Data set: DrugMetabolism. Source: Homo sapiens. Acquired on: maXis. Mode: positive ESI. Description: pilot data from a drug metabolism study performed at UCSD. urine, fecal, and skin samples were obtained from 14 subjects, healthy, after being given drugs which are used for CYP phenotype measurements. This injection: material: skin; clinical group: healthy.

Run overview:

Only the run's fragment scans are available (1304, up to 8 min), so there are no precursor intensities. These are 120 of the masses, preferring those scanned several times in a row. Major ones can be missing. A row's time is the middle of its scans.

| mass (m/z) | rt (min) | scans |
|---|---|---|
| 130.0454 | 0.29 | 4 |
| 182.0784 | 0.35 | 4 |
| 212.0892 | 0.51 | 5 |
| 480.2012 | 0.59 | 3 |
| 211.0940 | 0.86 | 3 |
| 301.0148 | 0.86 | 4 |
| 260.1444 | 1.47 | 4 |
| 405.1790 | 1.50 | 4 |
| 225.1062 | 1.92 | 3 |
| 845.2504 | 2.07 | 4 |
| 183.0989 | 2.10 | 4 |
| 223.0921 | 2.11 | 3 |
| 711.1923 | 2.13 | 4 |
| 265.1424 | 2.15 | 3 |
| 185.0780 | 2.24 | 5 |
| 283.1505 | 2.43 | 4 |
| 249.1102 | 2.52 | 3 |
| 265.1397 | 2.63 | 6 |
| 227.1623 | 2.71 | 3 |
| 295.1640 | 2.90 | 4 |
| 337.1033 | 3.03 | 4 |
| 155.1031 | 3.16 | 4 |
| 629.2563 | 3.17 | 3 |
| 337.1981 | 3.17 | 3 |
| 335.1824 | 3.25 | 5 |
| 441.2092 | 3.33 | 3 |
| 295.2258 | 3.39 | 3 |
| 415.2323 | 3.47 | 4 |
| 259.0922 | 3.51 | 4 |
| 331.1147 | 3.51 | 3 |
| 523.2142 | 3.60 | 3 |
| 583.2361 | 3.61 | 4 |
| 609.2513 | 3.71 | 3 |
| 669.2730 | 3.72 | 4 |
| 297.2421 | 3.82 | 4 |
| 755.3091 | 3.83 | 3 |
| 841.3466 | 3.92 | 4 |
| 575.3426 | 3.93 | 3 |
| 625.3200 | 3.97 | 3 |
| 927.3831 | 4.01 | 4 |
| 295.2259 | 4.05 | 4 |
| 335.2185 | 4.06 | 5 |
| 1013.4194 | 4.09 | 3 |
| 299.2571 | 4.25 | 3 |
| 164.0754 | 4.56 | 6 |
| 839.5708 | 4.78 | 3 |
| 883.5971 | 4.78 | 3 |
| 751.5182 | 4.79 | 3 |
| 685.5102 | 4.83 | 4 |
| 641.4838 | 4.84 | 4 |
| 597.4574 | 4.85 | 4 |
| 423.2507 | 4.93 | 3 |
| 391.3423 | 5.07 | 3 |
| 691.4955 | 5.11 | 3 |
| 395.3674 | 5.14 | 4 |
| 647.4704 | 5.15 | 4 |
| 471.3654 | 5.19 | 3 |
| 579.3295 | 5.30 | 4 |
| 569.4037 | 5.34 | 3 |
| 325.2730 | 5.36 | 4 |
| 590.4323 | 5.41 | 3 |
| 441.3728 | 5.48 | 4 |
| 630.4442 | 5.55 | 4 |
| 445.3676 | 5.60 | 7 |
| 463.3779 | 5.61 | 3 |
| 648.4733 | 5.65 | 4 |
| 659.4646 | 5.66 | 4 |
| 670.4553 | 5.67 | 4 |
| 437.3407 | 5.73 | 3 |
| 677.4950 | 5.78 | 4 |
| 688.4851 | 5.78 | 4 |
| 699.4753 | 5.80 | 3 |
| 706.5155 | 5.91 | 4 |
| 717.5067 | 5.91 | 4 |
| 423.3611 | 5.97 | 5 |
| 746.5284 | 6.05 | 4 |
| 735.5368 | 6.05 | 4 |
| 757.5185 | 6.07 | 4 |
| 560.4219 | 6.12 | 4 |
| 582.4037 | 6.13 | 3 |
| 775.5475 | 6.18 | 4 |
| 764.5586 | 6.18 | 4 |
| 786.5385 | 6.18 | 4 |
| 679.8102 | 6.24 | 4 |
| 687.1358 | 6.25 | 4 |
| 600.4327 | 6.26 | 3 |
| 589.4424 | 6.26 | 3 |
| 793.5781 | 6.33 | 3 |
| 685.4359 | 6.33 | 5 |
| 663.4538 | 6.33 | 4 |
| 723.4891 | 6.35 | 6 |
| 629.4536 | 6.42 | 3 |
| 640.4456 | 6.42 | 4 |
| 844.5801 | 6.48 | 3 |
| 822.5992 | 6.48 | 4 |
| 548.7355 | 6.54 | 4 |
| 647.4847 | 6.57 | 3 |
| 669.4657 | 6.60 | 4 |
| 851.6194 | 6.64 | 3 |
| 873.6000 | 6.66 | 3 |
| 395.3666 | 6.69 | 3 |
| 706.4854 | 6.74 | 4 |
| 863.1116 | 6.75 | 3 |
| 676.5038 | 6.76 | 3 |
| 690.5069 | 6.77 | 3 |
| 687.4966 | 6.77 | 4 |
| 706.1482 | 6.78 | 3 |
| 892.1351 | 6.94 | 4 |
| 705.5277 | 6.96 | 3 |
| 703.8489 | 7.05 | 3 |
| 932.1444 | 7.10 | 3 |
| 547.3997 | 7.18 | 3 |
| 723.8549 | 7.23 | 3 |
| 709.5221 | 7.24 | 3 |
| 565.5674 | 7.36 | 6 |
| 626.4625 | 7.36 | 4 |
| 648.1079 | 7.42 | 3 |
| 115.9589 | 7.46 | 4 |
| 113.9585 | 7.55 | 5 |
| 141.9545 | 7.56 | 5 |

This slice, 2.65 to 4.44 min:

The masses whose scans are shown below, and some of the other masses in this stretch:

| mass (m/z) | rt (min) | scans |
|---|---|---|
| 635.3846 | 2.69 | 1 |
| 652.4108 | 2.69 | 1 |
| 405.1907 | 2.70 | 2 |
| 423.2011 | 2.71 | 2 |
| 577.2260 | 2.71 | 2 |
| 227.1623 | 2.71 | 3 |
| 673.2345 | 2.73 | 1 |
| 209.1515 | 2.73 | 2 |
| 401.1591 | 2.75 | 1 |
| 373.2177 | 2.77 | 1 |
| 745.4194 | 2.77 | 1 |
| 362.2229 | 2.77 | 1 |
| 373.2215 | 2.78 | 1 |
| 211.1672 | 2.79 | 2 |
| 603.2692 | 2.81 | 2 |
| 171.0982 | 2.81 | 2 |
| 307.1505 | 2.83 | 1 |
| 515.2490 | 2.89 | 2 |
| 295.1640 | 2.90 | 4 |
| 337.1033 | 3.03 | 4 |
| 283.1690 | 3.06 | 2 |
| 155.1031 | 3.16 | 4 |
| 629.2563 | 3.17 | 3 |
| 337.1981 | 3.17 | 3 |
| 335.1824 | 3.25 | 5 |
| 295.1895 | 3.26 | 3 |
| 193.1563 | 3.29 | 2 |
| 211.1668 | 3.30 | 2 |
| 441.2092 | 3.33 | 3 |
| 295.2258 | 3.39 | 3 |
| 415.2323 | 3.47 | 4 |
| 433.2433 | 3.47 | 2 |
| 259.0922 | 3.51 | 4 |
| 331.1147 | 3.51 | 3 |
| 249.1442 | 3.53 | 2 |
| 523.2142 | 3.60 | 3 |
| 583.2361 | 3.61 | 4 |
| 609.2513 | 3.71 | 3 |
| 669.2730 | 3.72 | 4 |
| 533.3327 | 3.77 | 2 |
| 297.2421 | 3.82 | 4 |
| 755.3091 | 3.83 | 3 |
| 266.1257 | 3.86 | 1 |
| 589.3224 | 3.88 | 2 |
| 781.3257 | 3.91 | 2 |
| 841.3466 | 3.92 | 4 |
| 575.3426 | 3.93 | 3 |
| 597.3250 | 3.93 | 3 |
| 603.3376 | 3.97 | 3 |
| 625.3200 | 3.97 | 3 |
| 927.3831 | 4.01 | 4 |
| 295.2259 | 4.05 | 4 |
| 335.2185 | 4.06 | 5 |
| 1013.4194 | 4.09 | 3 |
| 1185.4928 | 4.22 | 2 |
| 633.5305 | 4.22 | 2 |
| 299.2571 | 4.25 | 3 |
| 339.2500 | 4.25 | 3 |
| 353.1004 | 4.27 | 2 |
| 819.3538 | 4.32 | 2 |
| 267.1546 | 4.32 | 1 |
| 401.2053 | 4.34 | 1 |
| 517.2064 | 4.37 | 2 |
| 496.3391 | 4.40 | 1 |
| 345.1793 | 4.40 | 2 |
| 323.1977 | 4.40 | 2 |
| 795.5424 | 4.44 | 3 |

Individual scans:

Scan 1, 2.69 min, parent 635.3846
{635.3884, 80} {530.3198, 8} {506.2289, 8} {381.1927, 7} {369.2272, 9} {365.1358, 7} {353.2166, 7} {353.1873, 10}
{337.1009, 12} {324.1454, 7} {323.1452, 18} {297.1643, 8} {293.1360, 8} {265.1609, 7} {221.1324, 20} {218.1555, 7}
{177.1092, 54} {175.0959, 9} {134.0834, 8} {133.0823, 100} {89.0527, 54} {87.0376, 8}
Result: Ion formula probably C28H59O15+. A better scan would help confirm this. Much of the strong signal is not assigned to this ion.

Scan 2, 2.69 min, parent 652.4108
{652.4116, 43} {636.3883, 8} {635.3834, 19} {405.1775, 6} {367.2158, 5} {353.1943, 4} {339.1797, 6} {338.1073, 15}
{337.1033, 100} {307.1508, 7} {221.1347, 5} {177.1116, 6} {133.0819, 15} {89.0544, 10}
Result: Ion formula probably C28H62NO15+.

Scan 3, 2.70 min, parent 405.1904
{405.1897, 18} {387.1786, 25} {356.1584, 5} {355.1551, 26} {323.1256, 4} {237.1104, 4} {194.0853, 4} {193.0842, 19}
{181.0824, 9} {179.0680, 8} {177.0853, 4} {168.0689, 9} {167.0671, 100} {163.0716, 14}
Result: Ion formula C22H29O7+; adduct and structure open. A better scan would help confirm this. Much of the strong signal is not assigned to this ion.

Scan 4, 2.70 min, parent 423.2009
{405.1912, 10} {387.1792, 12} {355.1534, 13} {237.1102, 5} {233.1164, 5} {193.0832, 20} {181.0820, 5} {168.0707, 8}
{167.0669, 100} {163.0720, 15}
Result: Ion formula C22H31O8+; adduct and structure open. Much of the strong signal is not assigned to this ion.

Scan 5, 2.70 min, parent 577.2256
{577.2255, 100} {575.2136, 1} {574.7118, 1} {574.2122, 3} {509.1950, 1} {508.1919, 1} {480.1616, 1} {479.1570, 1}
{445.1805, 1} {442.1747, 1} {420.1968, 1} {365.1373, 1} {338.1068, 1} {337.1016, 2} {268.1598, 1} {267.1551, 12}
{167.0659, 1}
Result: Likely formula C27H38O12 ([M+Na]+, ion C27H38NaO12+). Another ion of the same compound would help confirm this. Confidence 0.86.
Assigned peaks: 167.0659 C7H12NaO3+; 337.1016 C18H18NaO5+; 445.1805 C22H30NaO8+ (loss of C5H8O4); 479.1570 C23H27O11+; 577.2255 C27H38NaO12+ precursor

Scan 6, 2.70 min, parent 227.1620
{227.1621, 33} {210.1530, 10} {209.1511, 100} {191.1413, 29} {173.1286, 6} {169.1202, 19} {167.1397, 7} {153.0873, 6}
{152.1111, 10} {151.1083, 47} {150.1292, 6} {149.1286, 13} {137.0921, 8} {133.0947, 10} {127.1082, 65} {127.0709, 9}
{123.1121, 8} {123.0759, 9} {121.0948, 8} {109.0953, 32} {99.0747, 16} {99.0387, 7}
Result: Ion formula C13H23O3+; adduct and structure open. A better scan would help confirm this.

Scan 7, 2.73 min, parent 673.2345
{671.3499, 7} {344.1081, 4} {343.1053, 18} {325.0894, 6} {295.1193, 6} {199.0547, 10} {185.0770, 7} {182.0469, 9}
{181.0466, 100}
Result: Ion formula probably C30H41O17+. A better scan would help confirm this. Much of the strong signal is not assigned to this ion.

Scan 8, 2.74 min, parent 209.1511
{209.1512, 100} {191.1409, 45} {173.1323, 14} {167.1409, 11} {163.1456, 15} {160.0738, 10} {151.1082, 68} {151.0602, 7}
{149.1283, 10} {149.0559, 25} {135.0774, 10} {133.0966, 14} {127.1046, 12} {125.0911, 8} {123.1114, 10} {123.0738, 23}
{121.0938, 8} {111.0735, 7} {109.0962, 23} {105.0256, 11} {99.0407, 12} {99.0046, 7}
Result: Ion formula probably C11H22NaO2+. Confidence 0.69.
Structure candidates for C11H22O2 [M+Na]+, most likely first: 21% Octanal propyleneglycol acetal, CCCCCCCC1OCC(C)O1; 79% none of these
Assigned peaks: 99.0407 C3H8NaO2+ (loss of C8H14); 135.0774 C7H12NaO+ (loss of C4H10O); 151.1082 C8H16NaO+ (loss of C3H6O); 167.1409 C9H20NaO+ (loss of C2H2O); 191.1409 C11H20NaO+ (loss of H2O); 209.1512 C11H22NaO2+ precursor

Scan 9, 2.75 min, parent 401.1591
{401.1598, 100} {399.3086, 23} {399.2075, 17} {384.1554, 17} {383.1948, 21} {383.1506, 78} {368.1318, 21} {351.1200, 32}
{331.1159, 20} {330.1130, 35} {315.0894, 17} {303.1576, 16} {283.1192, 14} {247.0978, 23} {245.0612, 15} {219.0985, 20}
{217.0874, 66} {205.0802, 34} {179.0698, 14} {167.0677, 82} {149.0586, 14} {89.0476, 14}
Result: Ion formula probably C22H25O7+.

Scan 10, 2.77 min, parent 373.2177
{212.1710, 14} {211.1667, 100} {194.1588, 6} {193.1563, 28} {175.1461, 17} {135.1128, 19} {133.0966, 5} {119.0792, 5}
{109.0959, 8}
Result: Tentatively CC1=C(CCC(C)OC2OC(CO)C(O)C(O)C2O)C(C)(C)CC(=O)C1 or a related isomer (C19H32O7, [M+H]+). A better scan would help confirm this. Confidence 0.51.
Assigned peaks: 175.1461 C13H19+ (loss of C6H14O7); 193.1563 C13H21O+ (loss of C6H12O6); 211.1667 C13H23O2+ (loss of C6H10O5)

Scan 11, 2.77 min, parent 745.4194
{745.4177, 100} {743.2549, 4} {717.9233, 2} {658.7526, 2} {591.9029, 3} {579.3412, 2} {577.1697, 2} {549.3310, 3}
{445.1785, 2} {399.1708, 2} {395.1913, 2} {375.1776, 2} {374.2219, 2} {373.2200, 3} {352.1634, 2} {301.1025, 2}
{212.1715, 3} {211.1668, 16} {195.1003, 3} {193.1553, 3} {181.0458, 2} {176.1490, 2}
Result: Likely HO-PEG16-OH, OCCOCCOCCOCCOCCOCCOCCOCCOCCOCCOCCOCCOCCOCCOCCOCCO (C32H66O17, [M+Na]+). Another ion of the same compound would help confirm this. Confidence 0.77.
Assigned peaks: 193.1553 C11H22NaO+; 395.1913 C17H31O10+; 745.4177 C32H66NaO17+ precursor

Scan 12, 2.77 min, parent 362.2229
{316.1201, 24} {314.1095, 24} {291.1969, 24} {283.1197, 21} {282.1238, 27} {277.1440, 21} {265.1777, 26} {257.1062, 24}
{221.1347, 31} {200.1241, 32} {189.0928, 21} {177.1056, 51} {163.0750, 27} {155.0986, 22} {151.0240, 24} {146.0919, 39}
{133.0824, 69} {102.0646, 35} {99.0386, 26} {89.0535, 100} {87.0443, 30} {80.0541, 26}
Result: Small ions: 87.0443 C4H7O2+.

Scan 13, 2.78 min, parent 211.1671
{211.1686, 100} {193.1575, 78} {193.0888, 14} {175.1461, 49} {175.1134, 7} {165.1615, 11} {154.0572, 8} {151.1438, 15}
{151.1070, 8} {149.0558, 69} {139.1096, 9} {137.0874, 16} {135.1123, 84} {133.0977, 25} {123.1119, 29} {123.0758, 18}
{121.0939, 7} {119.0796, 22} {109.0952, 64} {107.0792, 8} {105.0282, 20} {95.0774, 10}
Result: Likely formula C13H22O2 ([M+H]+, ion C13H23O2+). Much of the strong signal is not assigned to this ion.

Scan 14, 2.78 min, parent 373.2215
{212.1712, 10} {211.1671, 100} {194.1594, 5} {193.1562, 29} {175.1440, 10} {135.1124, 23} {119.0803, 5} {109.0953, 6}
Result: Likely formula C19H32O7 ([M+H]+, ion C19H33O7+). A better scan would help confirm this. Confidence 0.75.
Assigned peaks: 193.1562 C13H21O+ (loss of C6H12O6); 211.1671 C13H23O2+ (loss of C6H10O5)

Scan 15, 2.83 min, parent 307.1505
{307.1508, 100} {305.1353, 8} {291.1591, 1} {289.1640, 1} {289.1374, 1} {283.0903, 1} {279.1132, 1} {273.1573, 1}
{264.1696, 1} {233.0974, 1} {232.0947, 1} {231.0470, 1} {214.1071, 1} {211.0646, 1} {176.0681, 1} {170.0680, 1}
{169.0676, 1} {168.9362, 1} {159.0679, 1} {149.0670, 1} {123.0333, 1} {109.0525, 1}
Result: Ion formula probably C15H24NaO5+. A better scan would help confirm this.

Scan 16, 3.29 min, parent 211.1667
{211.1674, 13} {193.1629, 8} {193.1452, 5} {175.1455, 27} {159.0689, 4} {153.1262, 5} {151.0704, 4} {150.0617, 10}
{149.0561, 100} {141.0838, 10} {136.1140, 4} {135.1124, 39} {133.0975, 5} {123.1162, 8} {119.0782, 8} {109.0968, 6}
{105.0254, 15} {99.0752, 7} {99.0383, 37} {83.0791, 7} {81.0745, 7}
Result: Ion formula probably C13H23O2+. Much of the strong signal is not assigned to this ion.

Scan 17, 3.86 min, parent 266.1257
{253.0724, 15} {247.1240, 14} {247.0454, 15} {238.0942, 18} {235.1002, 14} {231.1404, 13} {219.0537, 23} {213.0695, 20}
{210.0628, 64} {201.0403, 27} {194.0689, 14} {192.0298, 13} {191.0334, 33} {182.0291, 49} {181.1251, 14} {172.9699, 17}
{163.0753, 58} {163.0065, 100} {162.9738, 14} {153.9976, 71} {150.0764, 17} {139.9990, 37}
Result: Mass differences fit C2H4 to 238.0942, C4H8 to 210.0628.

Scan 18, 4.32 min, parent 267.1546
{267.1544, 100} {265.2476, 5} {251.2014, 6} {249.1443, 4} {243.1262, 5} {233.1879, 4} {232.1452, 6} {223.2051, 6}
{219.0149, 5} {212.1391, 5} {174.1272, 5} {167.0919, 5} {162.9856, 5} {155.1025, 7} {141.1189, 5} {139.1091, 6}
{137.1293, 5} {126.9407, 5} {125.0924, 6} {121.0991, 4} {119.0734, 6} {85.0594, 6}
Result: Ion formula C13H24NaO4+; adduct and structure open. Another ion of the same compound would help confirm this.

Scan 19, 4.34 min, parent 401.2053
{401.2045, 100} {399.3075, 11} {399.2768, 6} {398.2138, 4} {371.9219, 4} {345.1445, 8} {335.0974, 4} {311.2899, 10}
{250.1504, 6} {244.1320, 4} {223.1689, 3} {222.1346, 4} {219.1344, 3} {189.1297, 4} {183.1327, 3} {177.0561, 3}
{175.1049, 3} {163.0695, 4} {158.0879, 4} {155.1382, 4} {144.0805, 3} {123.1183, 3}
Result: Mass differences fit C4H8 to 345.1445. Small ions: 144.0805 C10H10N+.

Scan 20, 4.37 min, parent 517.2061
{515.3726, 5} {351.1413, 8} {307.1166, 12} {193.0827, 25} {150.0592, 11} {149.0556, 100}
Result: Ion formula probably C27H33O10+. Another ion of the same compound would help confirm this. Much of the strong signal is not assigned to this ion.

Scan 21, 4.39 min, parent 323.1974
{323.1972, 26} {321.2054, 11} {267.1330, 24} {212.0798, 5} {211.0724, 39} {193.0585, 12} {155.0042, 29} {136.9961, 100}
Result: Ion formula probably C15H32O5P+. A better scan would help confirm this. Much of the strong signal is not assigned to this ion.

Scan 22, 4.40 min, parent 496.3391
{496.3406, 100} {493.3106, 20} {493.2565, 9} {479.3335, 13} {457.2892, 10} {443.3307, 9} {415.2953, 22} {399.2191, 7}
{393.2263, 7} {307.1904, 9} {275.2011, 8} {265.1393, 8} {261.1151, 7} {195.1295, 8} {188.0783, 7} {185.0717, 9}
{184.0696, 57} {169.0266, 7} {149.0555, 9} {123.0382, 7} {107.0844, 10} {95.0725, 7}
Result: Ion formula C24H51NO7P+; adduct and structure open. A better scan would help confirm this.

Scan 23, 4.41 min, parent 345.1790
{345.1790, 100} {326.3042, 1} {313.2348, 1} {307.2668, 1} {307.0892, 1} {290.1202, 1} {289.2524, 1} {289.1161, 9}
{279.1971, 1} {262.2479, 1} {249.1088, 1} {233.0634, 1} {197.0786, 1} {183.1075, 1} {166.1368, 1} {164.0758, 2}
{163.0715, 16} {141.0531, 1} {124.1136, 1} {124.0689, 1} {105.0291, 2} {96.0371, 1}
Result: Likely formula C19H24N2O4 ([M+H]+, ion C19H25N2O4+). A better scan would help confirm this. Confidence 0.73.
Assigned peaks: 105.0291 C2H5N2O3+; 141.0531 C7H9O3+; 163.0715 C5H11N2O4+ (loss of C14H14); 197.0786 C10H13O4+ (loss of C9H12N2); 249.1088 C14H17O4+ (loss of C5H8N2); 289.1161 C15H17N2O4+ (loss of C4H8); 345.1790 C19H25N2O4+ precursor

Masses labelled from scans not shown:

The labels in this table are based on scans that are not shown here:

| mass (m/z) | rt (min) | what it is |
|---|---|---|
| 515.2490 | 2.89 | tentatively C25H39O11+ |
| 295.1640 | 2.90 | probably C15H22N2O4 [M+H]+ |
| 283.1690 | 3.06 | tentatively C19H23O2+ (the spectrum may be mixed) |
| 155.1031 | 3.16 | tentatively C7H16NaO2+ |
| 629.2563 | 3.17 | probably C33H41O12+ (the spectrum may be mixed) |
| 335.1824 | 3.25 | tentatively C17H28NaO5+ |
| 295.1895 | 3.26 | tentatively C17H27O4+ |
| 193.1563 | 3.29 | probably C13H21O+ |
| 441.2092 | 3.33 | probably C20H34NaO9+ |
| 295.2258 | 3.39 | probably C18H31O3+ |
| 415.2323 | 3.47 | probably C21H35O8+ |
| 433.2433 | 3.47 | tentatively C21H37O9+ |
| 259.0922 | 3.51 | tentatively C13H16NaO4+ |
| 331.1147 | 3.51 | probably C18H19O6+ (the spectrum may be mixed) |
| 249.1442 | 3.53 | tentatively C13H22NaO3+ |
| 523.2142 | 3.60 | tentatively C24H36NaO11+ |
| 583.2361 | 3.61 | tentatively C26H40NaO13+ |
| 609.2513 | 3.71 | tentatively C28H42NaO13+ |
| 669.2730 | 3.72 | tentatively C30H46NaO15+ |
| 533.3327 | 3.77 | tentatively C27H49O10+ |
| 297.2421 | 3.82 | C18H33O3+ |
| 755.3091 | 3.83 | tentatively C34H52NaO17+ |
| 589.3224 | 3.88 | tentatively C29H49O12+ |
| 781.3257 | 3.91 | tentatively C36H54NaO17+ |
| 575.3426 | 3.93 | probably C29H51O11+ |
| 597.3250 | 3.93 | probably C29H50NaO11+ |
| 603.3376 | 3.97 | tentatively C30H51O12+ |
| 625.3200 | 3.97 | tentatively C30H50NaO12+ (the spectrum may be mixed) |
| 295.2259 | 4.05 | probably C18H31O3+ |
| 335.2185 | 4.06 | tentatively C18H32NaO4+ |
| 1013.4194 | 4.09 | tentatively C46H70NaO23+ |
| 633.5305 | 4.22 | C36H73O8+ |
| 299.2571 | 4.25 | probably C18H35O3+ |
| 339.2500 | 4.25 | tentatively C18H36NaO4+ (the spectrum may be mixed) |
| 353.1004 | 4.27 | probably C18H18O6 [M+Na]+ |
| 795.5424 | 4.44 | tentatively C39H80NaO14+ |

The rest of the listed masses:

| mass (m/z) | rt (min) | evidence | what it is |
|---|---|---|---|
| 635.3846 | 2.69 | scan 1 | tentatively C28H59O15+ (the spectrum may be mixed), in a PEG-type series, so probably a contaminant |
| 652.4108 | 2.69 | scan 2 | tentatively C28H62NO15+ |
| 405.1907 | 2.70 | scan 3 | probably C22H29O7+ (the spectrum may be mixed) |
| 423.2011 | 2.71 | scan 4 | probably C22H31O8+ (the spectrum may be mixed) |
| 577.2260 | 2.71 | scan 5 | probably C27H38O12 [M+Na]+ |
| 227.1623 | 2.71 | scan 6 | probably C13H23O3+ |
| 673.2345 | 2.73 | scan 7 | tentatively C30H41O17+ (the spectrum may be mixed) |
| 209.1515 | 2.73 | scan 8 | tentatively C11H22NaO2+ |
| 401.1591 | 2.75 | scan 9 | tentatively C22H25O7+ |
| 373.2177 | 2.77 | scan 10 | tentatively CC1=C(CCC(C)OC2OC(CO)C(O)C(O)C2O)C(C)(C)CC(=O)C1 or an isomer, C19H32O7 [M+H]+ |
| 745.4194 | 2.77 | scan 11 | likely HO-PEG16-OH, C32H66O17 [M+Na]+, usually a lab contaminant |
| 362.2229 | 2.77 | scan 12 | no label |
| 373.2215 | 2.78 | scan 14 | probably C19H32O7 [M+H]+ |
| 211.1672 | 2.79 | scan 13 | probably C13H22O2 [M+H]+ (the spectrum may be mixed) |
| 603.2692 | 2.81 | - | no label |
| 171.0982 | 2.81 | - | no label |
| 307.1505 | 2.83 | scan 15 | tentatively C15H24NaO5+ |
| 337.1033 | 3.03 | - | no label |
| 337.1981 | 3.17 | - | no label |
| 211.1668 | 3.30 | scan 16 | tentatively C13H23O2+ (the spectrum may be mixed) |
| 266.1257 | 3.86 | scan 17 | no label |
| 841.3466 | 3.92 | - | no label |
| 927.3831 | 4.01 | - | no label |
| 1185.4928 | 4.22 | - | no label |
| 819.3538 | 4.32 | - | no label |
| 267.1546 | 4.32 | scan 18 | probably C13H24NaO4+ |
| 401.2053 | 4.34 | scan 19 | no label |
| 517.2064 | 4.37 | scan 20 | tentatively C27H33O10+ (the spectrum may be mixed) |
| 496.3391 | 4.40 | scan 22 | probably C24H51NO7P+ |
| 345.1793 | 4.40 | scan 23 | probably C19H24N2O4 [M+H]+ |
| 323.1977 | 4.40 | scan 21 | tentatively C15H32O5P+ (the spectrum may be mixed) |